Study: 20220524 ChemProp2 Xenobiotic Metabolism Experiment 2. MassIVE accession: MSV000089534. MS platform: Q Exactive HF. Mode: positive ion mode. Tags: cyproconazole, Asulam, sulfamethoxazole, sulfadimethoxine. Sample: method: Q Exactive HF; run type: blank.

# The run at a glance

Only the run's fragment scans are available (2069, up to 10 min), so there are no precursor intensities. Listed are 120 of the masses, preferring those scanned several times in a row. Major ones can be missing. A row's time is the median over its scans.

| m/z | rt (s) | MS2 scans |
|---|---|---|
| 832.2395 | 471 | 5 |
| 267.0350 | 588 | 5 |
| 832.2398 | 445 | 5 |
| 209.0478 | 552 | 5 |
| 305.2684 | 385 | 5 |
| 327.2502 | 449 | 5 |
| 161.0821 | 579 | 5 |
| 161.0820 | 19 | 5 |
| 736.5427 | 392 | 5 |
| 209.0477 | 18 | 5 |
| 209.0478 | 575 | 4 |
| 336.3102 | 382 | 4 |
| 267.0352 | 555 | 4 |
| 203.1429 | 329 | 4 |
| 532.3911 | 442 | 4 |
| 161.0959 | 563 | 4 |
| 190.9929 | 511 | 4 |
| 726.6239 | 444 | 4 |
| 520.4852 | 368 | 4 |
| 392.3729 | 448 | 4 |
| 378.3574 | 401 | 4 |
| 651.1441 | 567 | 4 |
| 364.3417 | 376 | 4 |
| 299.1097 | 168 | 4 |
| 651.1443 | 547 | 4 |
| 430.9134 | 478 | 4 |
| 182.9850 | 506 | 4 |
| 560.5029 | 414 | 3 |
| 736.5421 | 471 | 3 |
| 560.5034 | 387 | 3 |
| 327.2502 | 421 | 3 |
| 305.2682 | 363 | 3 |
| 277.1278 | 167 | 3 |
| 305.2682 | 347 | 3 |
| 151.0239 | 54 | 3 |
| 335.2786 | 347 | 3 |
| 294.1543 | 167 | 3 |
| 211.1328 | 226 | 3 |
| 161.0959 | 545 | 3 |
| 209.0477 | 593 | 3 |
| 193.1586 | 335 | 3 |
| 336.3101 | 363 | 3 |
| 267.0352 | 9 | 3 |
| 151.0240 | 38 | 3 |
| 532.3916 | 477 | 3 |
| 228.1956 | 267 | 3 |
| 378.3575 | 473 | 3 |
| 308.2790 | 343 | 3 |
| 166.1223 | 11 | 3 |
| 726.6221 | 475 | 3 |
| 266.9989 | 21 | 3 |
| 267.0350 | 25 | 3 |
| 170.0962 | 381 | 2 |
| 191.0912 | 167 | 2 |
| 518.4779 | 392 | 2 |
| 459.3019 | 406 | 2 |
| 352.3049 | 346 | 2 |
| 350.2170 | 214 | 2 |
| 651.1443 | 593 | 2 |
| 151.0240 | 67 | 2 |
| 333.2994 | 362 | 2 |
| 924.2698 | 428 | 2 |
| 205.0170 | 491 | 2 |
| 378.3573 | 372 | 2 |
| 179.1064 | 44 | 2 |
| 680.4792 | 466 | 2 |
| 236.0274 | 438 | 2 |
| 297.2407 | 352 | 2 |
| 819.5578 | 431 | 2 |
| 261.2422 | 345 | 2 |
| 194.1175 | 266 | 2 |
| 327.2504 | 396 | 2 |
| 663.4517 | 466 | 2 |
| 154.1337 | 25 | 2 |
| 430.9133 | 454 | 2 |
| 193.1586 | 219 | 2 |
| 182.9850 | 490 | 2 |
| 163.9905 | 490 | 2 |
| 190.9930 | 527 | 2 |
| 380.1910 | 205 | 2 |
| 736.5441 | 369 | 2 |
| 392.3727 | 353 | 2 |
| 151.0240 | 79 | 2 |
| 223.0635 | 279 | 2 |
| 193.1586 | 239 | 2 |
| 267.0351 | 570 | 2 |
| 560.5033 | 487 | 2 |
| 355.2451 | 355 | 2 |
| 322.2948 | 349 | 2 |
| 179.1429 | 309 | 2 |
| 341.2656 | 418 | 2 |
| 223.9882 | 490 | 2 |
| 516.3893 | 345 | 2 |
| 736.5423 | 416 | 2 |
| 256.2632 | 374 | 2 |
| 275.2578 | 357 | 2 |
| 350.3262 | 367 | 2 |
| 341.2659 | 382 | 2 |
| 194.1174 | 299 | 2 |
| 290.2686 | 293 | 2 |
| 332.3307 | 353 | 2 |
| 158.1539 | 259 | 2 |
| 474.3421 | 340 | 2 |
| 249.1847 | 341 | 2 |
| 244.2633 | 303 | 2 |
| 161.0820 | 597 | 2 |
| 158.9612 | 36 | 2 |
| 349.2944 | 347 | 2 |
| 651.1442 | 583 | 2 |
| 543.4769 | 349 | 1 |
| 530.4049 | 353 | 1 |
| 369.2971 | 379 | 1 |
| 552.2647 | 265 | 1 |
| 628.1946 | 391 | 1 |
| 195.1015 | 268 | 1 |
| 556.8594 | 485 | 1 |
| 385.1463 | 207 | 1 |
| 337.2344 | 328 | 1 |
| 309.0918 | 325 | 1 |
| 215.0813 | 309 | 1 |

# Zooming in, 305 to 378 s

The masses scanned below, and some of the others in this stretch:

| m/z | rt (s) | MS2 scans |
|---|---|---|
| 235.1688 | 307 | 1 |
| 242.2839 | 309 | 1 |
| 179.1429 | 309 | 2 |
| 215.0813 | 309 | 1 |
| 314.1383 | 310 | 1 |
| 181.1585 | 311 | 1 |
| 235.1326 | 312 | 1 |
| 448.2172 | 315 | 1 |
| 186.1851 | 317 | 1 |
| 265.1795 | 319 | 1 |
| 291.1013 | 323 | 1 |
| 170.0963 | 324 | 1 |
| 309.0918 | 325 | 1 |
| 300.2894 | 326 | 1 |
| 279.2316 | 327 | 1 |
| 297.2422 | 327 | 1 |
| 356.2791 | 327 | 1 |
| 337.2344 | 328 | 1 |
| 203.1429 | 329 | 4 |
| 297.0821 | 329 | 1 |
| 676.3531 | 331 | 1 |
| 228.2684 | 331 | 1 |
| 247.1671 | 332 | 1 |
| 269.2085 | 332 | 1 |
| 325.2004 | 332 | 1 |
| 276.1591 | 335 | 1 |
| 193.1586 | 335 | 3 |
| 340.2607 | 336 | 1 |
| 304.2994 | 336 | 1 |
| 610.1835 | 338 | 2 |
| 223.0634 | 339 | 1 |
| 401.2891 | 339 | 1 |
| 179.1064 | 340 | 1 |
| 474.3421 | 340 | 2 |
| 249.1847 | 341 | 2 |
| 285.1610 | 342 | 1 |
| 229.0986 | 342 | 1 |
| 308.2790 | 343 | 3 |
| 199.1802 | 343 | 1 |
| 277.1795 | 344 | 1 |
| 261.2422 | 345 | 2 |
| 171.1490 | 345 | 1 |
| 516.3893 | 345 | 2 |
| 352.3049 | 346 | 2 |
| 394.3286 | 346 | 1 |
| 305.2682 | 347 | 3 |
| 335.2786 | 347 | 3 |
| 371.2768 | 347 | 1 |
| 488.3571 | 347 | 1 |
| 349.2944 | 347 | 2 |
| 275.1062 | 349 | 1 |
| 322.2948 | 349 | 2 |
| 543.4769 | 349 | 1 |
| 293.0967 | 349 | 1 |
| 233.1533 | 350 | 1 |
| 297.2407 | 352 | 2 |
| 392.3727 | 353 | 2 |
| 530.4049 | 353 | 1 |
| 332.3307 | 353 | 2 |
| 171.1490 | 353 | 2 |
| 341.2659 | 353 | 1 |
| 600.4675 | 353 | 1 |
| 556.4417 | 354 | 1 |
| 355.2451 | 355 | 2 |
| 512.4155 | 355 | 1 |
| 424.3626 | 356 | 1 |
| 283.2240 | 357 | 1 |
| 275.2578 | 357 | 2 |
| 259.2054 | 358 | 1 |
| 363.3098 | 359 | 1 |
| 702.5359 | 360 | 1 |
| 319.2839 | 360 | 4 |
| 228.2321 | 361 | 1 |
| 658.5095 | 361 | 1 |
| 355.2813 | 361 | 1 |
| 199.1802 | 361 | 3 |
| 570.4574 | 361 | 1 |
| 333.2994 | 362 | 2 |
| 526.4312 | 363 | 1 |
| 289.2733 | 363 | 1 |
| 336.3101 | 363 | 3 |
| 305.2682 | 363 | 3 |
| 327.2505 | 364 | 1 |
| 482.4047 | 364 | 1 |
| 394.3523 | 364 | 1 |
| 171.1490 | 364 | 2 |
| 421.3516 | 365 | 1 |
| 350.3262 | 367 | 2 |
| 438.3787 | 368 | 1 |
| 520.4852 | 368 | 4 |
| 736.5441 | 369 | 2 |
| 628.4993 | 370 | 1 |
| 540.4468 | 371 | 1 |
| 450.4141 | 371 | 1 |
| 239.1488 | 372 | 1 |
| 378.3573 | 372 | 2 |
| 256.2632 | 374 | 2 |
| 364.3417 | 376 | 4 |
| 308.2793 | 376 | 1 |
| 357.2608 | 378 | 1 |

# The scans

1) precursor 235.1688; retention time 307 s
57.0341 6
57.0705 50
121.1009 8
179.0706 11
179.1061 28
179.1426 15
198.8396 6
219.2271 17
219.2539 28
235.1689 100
Tentatively 3,5-Ditert-butyl-4-hydroxybenzaldehyde, CC(C)(C)c1cc(C=O)cc(C(C)(C)C)c1O (C15H22O2, [M+H]+).
Fragment ions: m/z 235.1689 precursor | m/z 179.1426 C12H19O+ | m/z 179.1061 C11H15O2+ | m/z 121.1009 C9H13+ | m/z 57.0705 C4H9+ | m/z 57.0341 C3H5O+
Structure candidates for C15H22O2 [M+H]+, most likely first: 3,5-Ditert-butyl-4-hydroxybenzaldehyde, CC(C)(C)c1cc(C=O)cc(C(C)(C)C)c1O 0.61 | 3,5-Di-tert-butylsalicylaldehyde, CC(C)(C)c1cc(C=O)c(O)c(C(C)(C)C)c1 0.17 | none of these 0.22

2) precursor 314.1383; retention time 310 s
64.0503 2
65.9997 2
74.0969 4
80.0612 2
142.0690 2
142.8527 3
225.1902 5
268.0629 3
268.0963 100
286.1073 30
Likely Coumarin 314, CCOC(=O)c1cc2cc3c4c(c2oc1=O)CCCN4CCC3 (C18H19NO4, [M+H]+).
Fragment ions: m/z 286.1073 C16H16NO4+ | m/z 268.0963 C16H14NO3+
Structure candidates for C18H19NO4 [M+H]+, most likely first: Coumarin 314, CCOC(=O)c1cc2cc3c4c(c2oc1=O)CCCN4CCC3 0.83 | none of these 0.17

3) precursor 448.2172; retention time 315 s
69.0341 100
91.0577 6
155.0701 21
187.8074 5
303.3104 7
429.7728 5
Tentative composition C20H34NO10+.
Fragment ions: m/z 155.0701 C8H11O3+ | m/z 69.0341 C4H5O+

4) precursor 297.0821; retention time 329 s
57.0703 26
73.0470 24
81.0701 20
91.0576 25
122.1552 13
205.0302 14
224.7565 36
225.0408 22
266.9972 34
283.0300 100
Likely iron adduct ion: FeC10H25O4S+.

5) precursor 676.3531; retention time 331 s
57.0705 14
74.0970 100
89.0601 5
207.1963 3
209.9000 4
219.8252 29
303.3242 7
Low-mass fragments fit 74.0970 C4H12N+, 57.0705 C4H9+.

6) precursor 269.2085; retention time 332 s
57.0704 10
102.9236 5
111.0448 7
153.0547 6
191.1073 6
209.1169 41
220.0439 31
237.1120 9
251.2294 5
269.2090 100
Low-mass fragments fit 57.0704 C4H9+.

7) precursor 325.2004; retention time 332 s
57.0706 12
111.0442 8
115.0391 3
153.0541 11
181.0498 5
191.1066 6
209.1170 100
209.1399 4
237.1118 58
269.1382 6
Ion C18H29O5+, likely [M+H]+ of C18H28O5; structure open.
Fragment ions: m/z 269.1382 C14H21O5+ | m/z 237.1118 C13H17O4+ | m/z 209.1170 C12H17O3+ | m/z 191.1066 C12H15O2+ | m/z 181.0498 C9H9O4+ | m/z 153.0541 C8H9O3+ | m/z 111.0442 C6H7O2+ | m/z 57.0706 C4H9+

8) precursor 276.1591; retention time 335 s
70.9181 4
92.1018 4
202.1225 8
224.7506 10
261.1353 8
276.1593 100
Tentative composition C16H22NO3+.

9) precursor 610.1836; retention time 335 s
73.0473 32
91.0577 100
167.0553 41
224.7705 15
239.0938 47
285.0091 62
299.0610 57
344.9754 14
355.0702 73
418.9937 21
Likely siloxane background ion.

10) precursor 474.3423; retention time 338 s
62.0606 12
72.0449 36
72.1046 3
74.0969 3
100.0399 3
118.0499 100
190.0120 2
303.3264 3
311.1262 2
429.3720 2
Tentative formulas, best first: C25H48NO7+ 0.83. If C25H48NO7+: assigned product ions: 118.0499 C4H8NO3+, 72.0449 C3H6NO+, 62.0606 C2H8NO+.

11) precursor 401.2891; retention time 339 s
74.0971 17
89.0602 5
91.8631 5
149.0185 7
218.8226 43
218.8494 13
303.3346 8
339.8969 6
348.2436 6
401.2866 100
Low-mass fragments fit 89.0602 C4H9O2+, 74.0971 C4H12N+.

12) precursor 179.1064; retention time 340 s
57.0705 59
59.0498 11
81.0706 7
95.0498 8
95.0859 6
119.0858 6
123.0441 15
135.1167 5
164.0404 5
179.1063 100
The ion is C11H15O2+. May be an in-source fragment.
Fragment ions: m/z 179.1063 precursor | m/z 135.1167 C10H15+ | m/z 123.0441 C7H7O2+ | m/z 119.0858 C9H11+ | m/z 95.0859 C7H11+ | m/z 95.0498 C6H7O+ | m/z 81.0706 C6H9+ | m/z 59.0498 C3H7O+ | m/z 57.0705 C4H9+

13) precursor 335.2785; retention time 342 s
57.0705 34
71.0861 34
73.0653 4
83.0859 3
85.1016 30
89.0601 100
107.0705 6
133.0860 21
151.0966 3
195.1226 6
Tentatively 2-[2-[2-(2-decoxyethoxy)ethoxy]ethoxy]ethanol, CCCCCCCCCCOCCOCCOCCOCCO or a related isomer (C18H38O5, [M+H]+).
Fragment ions: m/z 195.1226 C8H19O5+ | m/z 107.0705 C4H11O3+ | m/z 85.1016 C6H13+ | m/z 73.0653 C4H9O+ | m/z 71.0861 C5H11+ | m/z 57.0705 C4H9+

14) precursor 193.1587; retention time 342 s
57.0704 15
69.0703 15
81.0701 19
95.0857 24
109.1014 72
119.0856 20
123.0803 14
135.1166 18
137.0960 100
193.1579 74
Ion C13H21O+, likely [M+H]+ of C13H20O; structure open.
Fragment ions: m/z 193.1579 precursor | m/z 137.0960 C9H13O+ | m/z 135.1166 C10H15+ | m/z 123.0803 C8H11O+ | m/z 119.0856 C9H11+ | m/z 109.1014 C8H13+ | m/z 95.0857 C7H11+ | m/z 81.0701 C6H9+ | m/z 69.0703 C5H9+ | m/z 57.0704 C4H9+
Structure candidates for C13H20O [M+H]+, most likely first: beta-ionone, CC(=O)C=CC1=C(C)CCCC1(C)C 0.29 | 2-methyl-3-(2,6,6-trimethylcyclohex-2-en-1-yl)prop-2-enal, CC(C=O)=CC1C(C)=CCCC1(C)C 0.04 | 3a,6-dimethyl-6a-propan-2-yl-3,4-dihydro-1H-pentalen-2-one, CC1=CCC2(C)CC(=O)CC12C(C)C 0.04 | CC(C)=C1CCC2(C)CC(=O)CC12C 0.03 | none of these 0.60

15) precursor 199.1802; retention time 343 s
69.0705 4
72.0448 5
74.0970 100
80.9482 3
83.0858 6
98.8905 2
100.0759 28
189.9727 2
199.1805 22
Ion C11H23N2O+, likely [M+H]+ of C11H22N2O; structure open.
Fragment ions: m/z 199.1805 precursor | m/z 100.0759 C5H10NO+ | m/z 83.0858 C6H11+ | m/z 74.0970 C4H12N+ | m/z 72.0448 C3H6NO+
Structure candidates for C11H22N2O [M+H]+, most likely first: 3-cyclohexyl-1,1-diethylurea, CCN(CC)C(=O)NC1CCCCC1 0.20 | none of these 0.80

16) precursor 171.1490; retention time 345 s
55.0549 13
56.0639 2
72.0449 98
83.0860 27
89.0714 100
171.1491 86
Ion C9H19N2O+, likely [M+H]+ of C9H18N2O; structure open.
Fragment ions: m/z 171.1491 precursor | m/z 89.0714 C3H9N2O+ | m/z 83.0860 C6H11+ | m/z 72.0449 C3H6NO+ | m/z 55.0549 C4H7+
Structure candidates for C9H18N2O [M+H]+, most likely first: 3-Cyclohexyl-1,1-dimethylurea, CN(C)C(=O)NC1CCCCC1 0.28 | none of these 0.72

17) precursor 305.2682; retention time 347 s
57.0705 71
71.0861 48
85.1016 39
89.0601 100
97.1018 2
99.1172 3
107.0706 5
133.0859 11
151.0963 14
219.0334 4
Likely 2-[2-(2-undecoxyethoxy)ethoxy]ethanol, CCCCCCCCCCCOCCOCCOCCO or a close isomer (C17H36O4, [M+H]+). Likely class: Organooxygen compounds.
Fragment ions: m/z 151.0963 C6H15O4+ | m/z 107.0706 C4H11O3+ | m/z 85.1016 C6H13+ | m/z 71.0861 C5H11+ | m/z 57.0705 C4H9+

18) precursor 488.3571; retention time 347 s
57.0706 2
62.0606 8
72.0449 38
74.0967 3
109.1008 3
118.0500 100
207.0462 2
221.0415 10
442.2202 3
Tentative formulas, best first: C26H50NO7+ 0.64. If C26H50NO7+: assigned product ions: 118.0500 C4H8NO3+, 72.0449 C3H6NO+, 62.0606 C2H8NO+.

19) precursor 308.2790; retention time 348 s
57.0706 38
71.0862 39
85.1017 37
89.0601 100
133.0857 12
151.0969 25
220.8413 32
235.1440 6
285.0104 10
Ion C16H38NO4+, likely [M+NH4]+ of C16H34O4; structure open. Likely class: Organooxygen compounds.
Fragment ions: m/z 151.0969 C6H15O4+ | m/z 85.1017 C6H13+ | m/z 71.0862 C5H11+ | m/z 57.0706 C4H9+
Structure candidates for C16H34O4 [M+NH4]+, most likely first: 2-[2-(2-decoxyethoxy)ethoxy]ethanol, CCCCCCCCCCOCCOCCOCCO 0.49 | 2-[2-[2-(8-methylnonoxy)ethoxy]ethoxy]ethanol, CC(C)CCCCCCCOCCOCCOCCO 0.14 | 2-[2-[2-(3-methylnonoxy)ethoxy]ethoxy]ethanol, CCCCCCC(C)CCOCCOCCOCCO 0.06 | 2-[2-[2-(7-methylnonoxy)ethoxy]ethoxy]ethanol, CCC(C)CCCCCCOCCOCCOCCO 0.04 | none of these 0.27

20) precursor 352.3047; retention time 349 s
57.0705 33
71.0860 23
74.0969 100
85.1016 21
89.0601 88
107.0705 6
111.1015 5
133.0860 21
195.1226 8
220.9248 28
Comes out with scan 13, and the two masses fit one molecule, C18H38O5, as [M+H]+ there and [M+NH4]+ here. The ion is then C18H42NO5+.
Fragment ions: m/z 195.1226 C8H19O5+ | m/z 107.0705 C4H11O3+ | m/z 85.1016 C6H13+ | m/z 71.0860 C5H11+ | m/z 57.0705 C4H9+

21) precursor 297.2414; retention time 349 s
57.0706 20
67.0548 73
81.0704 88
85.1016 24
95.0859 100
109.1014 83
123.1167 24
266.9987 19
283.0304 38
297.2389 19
The ion is C18H33O3+.
Fragment ions: m/z 123.1167 C9H15+ | m/z 109.1014 C8H13+ | m/z 95.0859 C7H11+ | m/z 85.1016 C6H13+ | m/z 81.0704 C6H9+ | m/z 67.0548 C5H7+ | m/z 57.0706 C4H9+

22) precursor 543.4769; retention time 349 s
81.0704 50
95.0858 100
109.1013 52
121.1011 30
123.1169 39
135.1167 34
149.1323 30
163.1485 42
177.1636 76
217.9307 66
Tentative composition C36H63O3+.
Fragment ions: m/z 177.1636 C13H21+ | m/z 163.1485 C12H19+ | m/z 149.1323 C11H17+ | m/z 135.1167 C10H15+ | m/z 123.1169 C9H15+ | m/z 121.1011 C9H13+ | m/z 109.1013 C8H13+ | m/z 95.0858 C7H11+ | m/z 81.0704 C6H9+

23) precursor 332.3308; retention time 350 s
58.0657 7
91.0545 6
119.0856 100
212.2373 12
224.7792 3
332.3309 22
The ion is C23H42N+.
Fragment ions: m/z 332.3309 precursor | m/z 212.2373 C14H30N+ | m/z 119.0856 C9H11+ | m/z 91.0545 C7H7+ | m/z 58.0657 C3H8N+

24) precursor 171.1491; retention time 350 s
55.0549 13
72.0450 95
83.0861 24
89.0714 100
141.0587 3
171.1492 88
Ion C9H19N2O+, likely [M+H]+ of C9H18N2O; structure open.
Fragment ions: m/z 171.1492 precursor | m/z 89.0714 C3H9N2O+ | m/z 83.0861 C6H11+ | m/z 72.0450 C3H6NO+ | m/z 55.0549 C4H7+
Structure candidates for C9H18N2O [M+H]+, most likely first: 3-Cyclohexyl-1,1-dimethylurea, CN(C)C(=O)NC1CCCCC1 0.28 | none of these 0.72

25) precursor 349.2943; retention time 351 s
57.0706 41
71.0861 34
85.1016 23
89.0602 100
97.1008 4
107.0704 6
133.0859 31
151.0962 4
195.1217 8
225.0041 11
Likely 2-[2-[2-(2-undecoxyethoxy)ethoxy]ethoxy]ethanol, CCCCCCCCCCCOCCOCCOCCOCCO or a close isomer (C19H40O5, [M+H]+). Likely class: Organooxygen compounds.
Fragment ions: m/z 107.0704 C4H11O3+ | m/z 85.1016 C6H13+ | m/z 71.0861 C5H11+ | m/z 57.0706 C4H9+

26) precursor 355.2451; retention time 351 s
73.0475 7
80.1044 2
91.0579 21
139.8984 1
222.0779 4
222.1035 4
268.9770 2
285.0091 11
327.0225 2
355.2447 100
Likely siloxane background ion.

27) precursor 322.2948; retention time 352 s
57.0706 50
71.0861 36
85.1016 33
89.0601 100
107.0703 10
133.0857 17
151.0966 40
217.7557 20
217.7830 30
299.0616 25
Appears at about the same time as scan 17, and the two masses fit one molecule, C17H36O4, as [M+H]+ there and [M+NH4]+ here. Likely 2-[2-(2-undecoxyethoxy)ethoxy]ethanol, CCCCCCCCCCCOCCOCCOCCO or a close isomer (C17H36O4, [M+NH4]+). Likely class: Organooxygen compounds.
Fragment ions: m/z 151.0966 C6H15O4+ | m/z 107.0703 C4H11O3+ | m/z 85.1016 C6H13+ | m/z 71.0861 C5H11+ | m/z 57.0706 C4H9+

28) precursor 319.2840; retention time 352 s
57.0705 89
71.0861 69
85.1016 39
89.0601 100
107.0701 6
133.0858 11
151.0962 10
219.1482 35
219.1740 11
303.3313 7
Putatively Triethylene Glycol Monododecyl Ether (C18H38O4, [M+H]+): CCCCCCCCCCCCOCCOCCOCCO The spectrum does not place double bonds or branches.
Fragment ions: m/z 151.0962 C6H15O4+ | m/z 85.1016 C6H13+ | m/z 71.0861 C5H11+ | m/z 57.0705 C4H9+

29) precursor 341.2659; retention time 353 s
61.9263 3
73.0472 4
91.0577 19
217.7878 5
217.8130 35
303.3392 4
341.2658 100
The ion is C18H38NaO4+. Another ion of the same compound would help confirm this.

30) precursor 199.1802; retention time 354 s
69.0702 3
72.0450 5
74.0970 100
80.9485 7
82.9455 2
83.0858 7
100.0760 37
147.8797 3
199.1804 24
Ion C11H23N2O+, likely [M+H]+ of C11H22N2O; structure open.
Fragment ions: m/z 199.1804 precursor | m/z 100.0760 C5H10NO+ | m/z 83.0858 C6H11+ | m/z 74.0970 C4H12N+ | m/z 72.0450 C3H6NO+
Structure candidates for C11H22N2O [M+H]+, most likely first: 3-cyclohexyl-1,1-diethylurea, CCN(CC)C(=O)NC1CCCCC1 0.20 | none of these 0.80

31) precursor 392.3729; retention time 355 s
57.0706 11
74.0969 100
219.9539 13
Low-mass fragments fit 74.0969 C4H12N+, 57.0706 C4H9+.

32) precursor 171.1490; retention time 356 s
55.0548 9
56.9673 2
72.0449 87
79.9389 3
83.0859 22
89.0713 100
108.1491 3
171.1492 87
Ion C9H19N2O+, likely [M+H]+ of C9H18N2O; structure open.
Fragment ions: m/z 171.1492 precursor | m/z 89.0713 C3H9N2O+ | m/z 83.0859 C6H11+ | m/z 72.0449 C3H6NO+ | m/z 55.0548 C4H7+
Structure candidates for C9H18N2O [M+H]+, most likely first: 3-Cyclohexyl-1,1-dimethylurea, CN(C)C(=O)NC1CCCCC1 0.28 | none of these 0.72

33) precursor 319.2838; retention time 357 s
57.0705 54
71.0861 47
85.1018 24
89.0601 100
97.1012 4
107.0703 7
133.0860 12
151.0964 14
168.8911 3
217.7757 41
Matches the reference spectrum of Triethylene Glycol Monododecyl Ether. Formula C18H38O4, ion [M+H]+, structure CCCCCCCCCCCCOCCOCCOCCO. Branching and double-bond position are not determined by this spectrum.
Fragment ions: m/z 151.0964 C6H15O4+ | m/z 107.0703 C4H11O3+ | m/z 97.1012 C7H13+ | m/z 85.1018 C6H13+ | m/z 71.0861 C5H11+ | m/z 57.0705 C4H9+

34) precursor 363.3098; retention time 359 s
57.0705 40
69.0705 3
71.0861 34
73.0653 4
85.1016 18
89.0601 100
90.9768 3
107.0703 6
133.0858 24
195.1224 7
Level 2: 3,6,9,12-Tetraoxatetracosan-1-ol | C20H42O5 | [M+H]+ | CCCCCCCCCCCCOCCOCCOCCOCCO The spectrum does not place double bonds or branches.
Fragment ions: m/z 195.1224 C8H19O5+ | m/z 107.0703 C4H11O3+ | m/z 85.1016 C6H13+ | m/z 73.0653 C4H9O+ | m/z 71.0861 C5H11+ | m/z 69.0705 C5H9+ | m/z 57.0705 C4H9+

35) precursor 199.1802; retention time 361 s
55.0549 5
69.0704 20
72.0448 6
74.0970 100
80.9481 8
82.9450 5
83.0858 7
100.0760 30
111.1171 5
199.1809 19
Ion C11H23N2O+, likely [M+H]+ of C11H22N2O; structure open.
Fragment ions: m/z 199.1809 precursor | m/z 111.1171 C8H15+ | m/z 100.0760 C5H10NO+ | m/z 83.0858 C6H11+ | m/z 74.0970 C4H12N+ | m/z 72.0448 C3H6NO+ | m/z 69.0704 C5H9+ | m/z 55.0549 C4H7+
Structure candidates for C11H22N2O [M+H]+, most likely first: 3-cyclohexyl-1,1-diethylurea, CCN(CC)C(=O)NC1CCCCC1 0.20 | none of these 0.80

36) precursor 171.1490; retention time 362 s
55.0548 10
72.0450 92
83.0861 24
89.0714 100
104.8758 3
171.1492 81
Ion C9H19N2O+, likely [M+H]+ of C9H18N2O; structure open.
Fragment ions: m/z 171.1492 precursor | m/z 89.0714 C3H9N2O+ | m/z 83.0861 C6H11+ | m/z 72.0450 C3H6NO+ | m/z 55.0548 C4H7+
Structure candidates for C9H18N2O [M+H]+, most likely first: 3-Cyclohexyl-1,1-dimethylurea, CN(C)C(=O)NC1CCCCC1 0.28 | none of these 0.72

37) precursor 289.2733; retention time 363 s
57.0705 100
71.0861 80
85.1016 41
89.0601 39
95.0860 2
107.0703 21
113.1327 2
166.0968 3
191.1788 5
Ion C17H37O3+, likely [M+H]+ of C17H36O3; structure open.
Fragment ions: m/z 191.1788 C14H23+ | m/z 107.0703 C4H11O3+ | m/z 85.1016 C6H13+ | m/z 71.0861 C5H11+ | m/z 57.0705 C4H9+
Structure candidates for C17H36O3 [M+H]+, most likely first: 2-(2-tridecoxyethoxy)ethanol, CCCCCCCCCCCCCOCCOCCO 0.27 | none of these 0.73

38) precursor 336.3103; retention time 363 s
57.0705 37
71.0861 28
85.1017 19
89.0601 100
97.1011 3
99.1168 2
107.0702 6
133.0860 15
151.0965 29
Likely Triethylene Glycol Monododecyl Ether, CCCCCCCCCCCCOCCOCCOCCO or a close isomer (C18H38O4, [M+NH4]+).
Fragment ions: m/z 151.0965 C6H15O4+ | m/z 107.0702 C4H11O3+ | m/z 85.1017 C6H13+ | m/z 71.0861 C5H11+ | m/z 57.0705 C4H9+

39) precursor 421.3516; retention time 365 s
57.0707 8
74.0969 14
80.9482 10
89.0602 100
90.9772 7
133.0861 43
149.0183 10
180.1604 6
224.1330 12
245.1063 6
Ion C23H49O6+, likely [M+H]+ of C23H48O6; structure open. A better scan would help confirm this.
Fragment ions: m/z 57.0707 C4H9+
Structure candidates for C23H48O6 [M+H]+, most likely first: 2-[2-[2-[2-(2-tridecoxyethoxy)ethoxy]ethoxy]ethoxy]ethanol, CCCCCCCCCCCCCOCCOCCOCCOCCOCCO 0.43 | none of these 0.57

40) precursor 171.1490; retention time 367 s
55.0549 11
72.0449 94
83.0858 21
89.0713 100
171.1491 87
Ion C9H19N2O+, likely [M+H]+ of C9H18N2O; structure open.
Fragment ions: m/z 171.1491 precursor | m/z 89.0713 C3H9N2O+ | m/z 83.0858 C6H11+ | m/z 72.0449 C3H6NO+ | m/z 55.0549 C4H7+
Structure candidates for C9H18N2O [M+H]+, most likely first: 3-Cyclohexyl-1,1-dimethylurea, CN(C)C(=O)NC1CCCCC1 0.28 | none of these 0.72

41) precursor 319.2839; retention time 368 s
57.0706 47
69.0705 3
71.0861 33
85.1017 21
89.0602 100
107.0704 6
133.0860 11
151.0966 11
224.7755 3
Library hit: Triethylene Glycol Monododecyl Ether; C18H38O4; [M+H]+; CCCCCCCCCCCCOCCOCCOCCO. Chain isomers are possible.
Fragment ions: m/z 151.0966 C6H15O4+ | m/z 107.0704 C4H11O3+ | m/z 85.1017 C6H13+ | m/z 71.0861 C5H11+ | m/z 57.0706 C4H9+

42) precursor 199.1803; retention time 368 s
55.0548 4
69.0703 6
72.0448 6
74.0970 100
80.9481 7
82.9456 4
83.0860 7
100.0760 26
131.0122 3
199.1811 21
Ion C11H23N2O+, likely [M+H]+ of C11H22N2O; structure open. Likely class: Organic carbonic acids and derivatives.
Fragment ions: m/z 199.1811 precursor | m/z 100.0760 C5H10NO+ | m/z 83.0860 C6H11+ | m/z 74.0970 C4H12N+ | m/z 72.0448 C3H6NO+ | m/z 69.0703 C5H9+
Structure candidates for C11H22N2O [M+H]+, most likely first: 3-cyclohexyl-1,1-diethylurea, CCN(CC)C(=O)NC1CCCCC1 0.20 | none of these 0.80

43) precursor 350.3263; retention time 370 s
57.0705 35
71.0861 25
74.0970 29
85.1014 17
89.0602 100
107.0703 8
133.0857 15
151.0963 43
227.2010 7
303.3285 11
The ion is C19H44NO4+.
Fragment ions: m/z 151.0963 C6H15O4+ | m/z 107.0703 C4H11O3+ | m/z 85.1014 C6H13+ | m/z 71.0861 C5H11+ | m/z 57.0705 C4H9+

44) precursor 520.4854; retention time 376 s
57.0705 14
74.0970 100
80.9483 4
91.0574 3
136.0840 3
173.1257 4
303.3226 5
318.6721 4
Low-mass fragments fit 74.0970 C4H12N+, 57.0705 C4H9+. Tentative formulas, best first: C37H62N+ 0.22.

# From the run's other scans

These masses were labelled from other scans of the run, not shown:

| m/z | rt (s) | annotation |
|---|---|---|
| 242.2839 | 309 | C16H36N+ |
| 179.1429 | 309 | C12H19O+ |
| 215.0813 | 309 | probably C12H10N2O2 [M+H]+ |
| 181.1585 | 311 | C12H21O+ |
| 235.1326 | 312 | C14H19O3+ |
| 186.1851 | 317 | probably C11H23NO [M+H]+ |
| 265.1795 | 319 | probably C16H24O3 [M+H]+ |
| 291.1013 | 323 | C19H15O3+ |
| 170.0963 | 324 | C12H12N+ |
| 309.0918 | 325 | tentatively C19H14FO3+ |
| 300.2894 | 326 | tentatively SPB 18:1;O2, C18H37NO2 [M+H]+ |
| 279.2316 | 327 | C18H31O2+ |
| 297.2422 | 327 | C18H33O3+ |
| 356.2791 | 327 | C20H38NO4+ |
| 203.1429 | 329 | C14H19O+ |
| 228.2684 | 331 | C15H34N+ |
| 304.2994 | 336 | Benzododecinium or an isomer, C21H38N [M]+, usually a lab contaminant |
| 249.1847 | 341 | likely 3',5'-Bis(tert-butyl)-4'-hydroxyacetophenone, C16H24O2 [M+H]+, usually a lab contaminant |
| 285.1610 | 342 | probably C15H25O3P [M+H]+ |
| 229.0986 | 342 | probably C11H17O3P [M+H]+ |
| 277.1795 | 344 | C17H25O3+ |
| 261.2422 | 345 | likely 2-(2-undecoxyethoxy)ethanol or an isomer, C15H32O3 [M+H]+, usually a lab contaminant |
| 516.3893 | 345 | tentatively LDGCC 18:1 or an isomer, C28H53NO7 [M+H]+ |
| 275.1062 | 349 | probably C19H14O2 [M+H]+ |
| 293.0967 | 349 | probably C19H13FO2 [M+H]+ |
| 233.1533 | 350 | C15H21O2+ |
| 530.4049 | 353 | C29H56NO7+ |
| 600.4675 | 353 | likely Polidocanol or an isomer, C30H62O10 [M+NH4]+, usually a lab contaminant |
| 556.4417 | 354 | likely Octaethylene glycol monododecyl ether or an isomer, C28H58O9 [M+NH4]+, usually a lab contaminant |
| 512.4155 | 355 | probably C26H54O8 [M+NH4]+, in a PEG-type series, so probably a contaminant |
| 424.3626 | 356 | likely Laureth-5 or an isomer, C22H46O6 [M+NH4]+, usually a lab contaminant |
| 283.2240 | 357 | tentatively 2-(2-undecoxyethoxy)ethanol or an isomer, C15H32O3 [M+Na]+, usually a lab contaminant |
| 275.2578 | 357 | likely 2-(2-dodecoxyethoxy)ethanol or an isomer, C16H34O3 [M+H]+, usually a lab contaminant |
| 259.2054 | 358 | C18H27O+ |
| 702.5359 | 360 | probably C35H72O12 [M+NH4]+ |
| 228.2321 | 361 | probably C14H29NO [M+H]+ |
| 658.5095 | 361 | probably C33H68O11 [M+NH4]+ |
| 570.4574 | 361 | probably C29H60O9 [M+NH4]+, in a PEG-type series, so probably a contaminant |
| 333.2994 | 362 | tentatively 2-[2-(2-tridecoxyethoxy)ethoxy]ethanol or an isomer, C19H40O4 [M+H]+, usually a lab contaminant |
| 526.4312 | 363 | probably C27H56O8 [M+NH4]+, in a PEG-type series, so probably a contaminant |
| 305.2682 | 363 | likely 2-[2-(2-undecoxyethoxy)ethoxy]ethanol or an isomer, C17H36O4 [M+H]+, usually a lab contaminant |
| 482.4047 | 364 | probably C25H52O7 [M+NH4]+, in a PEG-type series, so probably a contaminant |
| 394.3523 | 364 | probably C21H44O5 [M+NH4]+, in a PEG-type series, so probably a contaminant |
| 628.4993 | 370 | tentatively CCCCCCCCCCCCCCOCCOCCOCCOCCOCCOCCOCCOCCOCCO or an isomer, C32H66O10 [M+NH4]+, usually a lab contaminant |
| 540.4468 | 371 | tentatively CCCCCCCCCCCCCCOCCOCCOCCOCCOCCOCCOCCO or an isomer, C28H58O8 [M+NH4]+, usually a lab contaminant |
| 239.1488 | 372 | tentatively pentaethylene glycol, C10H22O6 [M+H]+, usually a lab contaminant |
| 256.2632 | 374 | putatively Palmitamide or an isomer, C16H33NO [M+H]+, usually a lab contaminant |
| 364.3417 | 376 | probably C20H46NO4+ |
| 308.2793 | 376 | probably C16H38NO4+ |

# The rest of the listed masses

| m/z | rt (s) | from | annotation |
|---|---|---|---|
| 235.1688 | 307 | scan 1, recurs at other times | tentatively 3,5-Ditert-butyl-4-hydroxybenzaldehyde, C15H22O2 [M+H]+, usually a lab contaminant (perhaps background, or a peak's tail) |
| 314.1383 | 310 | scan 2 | likely Coumarin 314, C18H19NO4 [M+H]+, usually a lab contaminant |
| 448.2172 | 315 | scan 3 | tentatively C20H34NO10+ |
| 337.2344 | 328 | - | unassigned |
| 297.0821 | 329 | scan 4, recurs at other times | probably an iron adduct ion (perhaps background, or a peak's tail) |
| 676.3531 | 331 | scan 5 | unassigned |
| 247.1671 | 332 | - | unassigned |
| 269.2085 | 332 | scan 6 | unassigned |
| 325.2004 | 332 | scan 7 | probably C18H28O5 [M+H]+ |
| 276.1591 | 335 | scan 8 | tentatively C16H22NO3+ |
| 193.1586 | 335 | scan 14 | probably C13H20O [M+H]+ |
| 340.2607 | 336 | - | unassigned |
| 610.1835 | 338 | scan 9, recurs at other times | probably a siloxane background ion (perhaps background, or a peak's tail) |
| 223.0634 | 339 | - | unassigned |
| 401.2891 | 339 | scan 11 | unassigned |
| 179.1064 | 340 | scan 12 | C11H15O2+ |
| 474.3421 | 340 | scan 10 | unassigned |
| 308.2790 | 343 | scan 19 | probably C16H34O4 [M+NH4]+ |
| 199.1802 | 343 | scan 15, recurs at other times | probably C11H22N2O [M+H]+ (perhaps background, or a peak's tail) |
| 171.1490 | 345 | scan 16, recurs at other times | probably C9H18N2O [M+H]+ (perhaps background, or a peak's tail) |
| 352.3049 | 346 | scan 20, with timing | probably [M+NH4]+ of the molecule that gives 335.2786 (C18H38O5), usually a lab contaminant |
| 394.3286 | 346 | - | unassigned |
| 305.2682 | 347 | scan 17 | likely 2-[2-(2-undecoxyethoxy)ethoxy]ethanol or an isomer, C17H36O4 [M+H]+, usually a lab contaminant |
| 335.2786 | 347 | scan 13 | tentatively 2-[2-[2-(2-decoxyethoxy)ethoxy]ethoxy]ethanol or an isomer, C18H38O5 [M+H]+, usually a lab contaminant |
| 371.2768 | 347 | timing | probably [M+Na]+ of the molecule that gives 349.2944 (C19H40O5), usually a lab contaminant |
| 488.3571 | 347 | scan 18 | unassigned |
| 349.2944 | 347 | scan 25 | likely 2-[2-[2-(2-undecoxyethoxy)ethoxy]ethoxy]ethanol or an isomer, C19H40O5 [M+H]+, usually a lab contaminant |
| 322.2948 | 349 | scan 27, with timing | probably [M+NH4]+ of the molecule that gives 305.2682 (likely 2-[2-(2-undecoxyethoxy)ethoxy]ethanol or an isomer), usually a lab contaminant |
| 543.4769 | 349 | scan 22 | tentatively C36H63O3+ |
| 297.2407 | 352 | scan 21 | C18H33O3+ |
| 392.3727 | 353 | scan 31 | unassigned |
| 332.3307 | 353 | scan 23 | C23H42N+ |
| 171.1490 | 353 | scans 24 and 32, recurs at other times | probably C9H18N2O [M+H]+ (perhaps background, or a peak's tail) |
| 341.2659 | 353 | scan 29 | probably C18H38NaO4+ |
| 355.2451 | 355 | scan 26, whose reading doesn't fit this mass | unassigned |
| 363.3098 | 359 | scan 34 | putatively 3,6,9,12-Tetraoxatetracosan-1-ol or an isomer, C20H42O5 [M+H]+, usually a lab contaminant |
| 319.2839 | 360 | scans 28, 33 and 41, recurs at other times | putatively Triethylene Glycol Monododecyl Ether or an isomer, C18H38O4 [M+H]+, usually a lab contaminant (perhaps background, or a peak's tail) |
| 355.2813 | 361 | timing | probably [M+Na]+ of the molecule that gives 333.2994 (tentatively 2-[2-(2-tridecoxyethoxy)ethoxy]ethanol or an isomer), usually a lab contaminant |
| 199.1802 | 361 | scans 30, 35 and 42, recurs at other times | probably C11H22N2O [M+H]+ (perhaps background, or a peak's tail) |
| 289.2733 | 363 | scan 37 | probably C17H36O3 [M+H]+ |
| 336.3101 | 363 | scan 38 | likely Triethylene Glycol Monododecyl Ether or an isomer, C18H38O4 [M+NH4]+, usually a lab contaminant |
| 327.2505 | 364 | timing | probably [M+Na]+ of the molecule that gives 305.2682 (likely 2-[2-(2-undecoxyethoxy)ethoxy]ethanol or an isomer), usually a lab contaminant |
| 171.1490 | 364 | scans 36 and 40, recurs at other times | probably C9H18N2O [M+H]+ (perhaps background, or a peak's tail) |
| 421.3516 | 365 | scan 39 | probably C23H48O6 [M+H]+ |
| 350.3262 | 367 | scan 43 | C19H44NO4+, in a PEG-type series, so probably a contaminant |
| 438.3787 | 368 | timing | probably [M+NH4]+ of the molecule that gives 421.3516 (C23H48O6) |
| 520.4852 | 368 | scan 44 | unassigned |
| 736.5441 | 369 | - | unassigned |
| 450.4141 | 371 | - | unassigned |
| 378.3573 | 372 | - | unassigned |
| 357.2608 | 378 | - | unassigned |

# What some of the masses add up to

- At 347 s, 2 masses probably come from one molecule, likely 2-[2-(2-undecoxyethoxy)ethoxy]ethanol or an isomer (C17H36O4), usually a lab contaminant: 305.2682 [M+H]+ and 322.2948 [M+NH4]+.
- At 347 s, 2 masses probably come from one molecule, tentatively 2-[2-[2-(2-decoxyethoxy)ethoxy]ethoxy]ethanol or an isomer (C18H38O5), usually a lab contaminant: 335.2786 [M+H]+ and 352.3049 [M+NH4]+.
- At 347 s, 2 masses probably come from one molecule, likely 2-[2-[2-(2-undecoxyethoxy)ethoxy]ethoxy]ethanol or an isomer (C19H40O5), usually a lab contaminant: 349.2944 [M+H]+ and 371.2768 [M+Na]+.
- At 362 s, 2 masses probably come from one molecule, tentatively 2-[2-(2-tridecoxyethoxy)ethoxy]ethanol or an isomer (C19H40O4), usually a lab contaminant: 333.2994 [M+H]+ and 355.2813 [M+Na]+.
- At 363 s, 2 masses probably come from one molecule, likely 2-[2-(2-undecoxyethoxy)ethoxy]ethanol or an isomer (C17H36O4), usually a lab contaminant: 305.2682 [M+H]+ and 327.2505 [M+Na]+.
- At 365 s, 2 masses probably come from one molecule, C23H48O6: 421.3516 [M+H]+ and 438.3787 [M+NH4]+.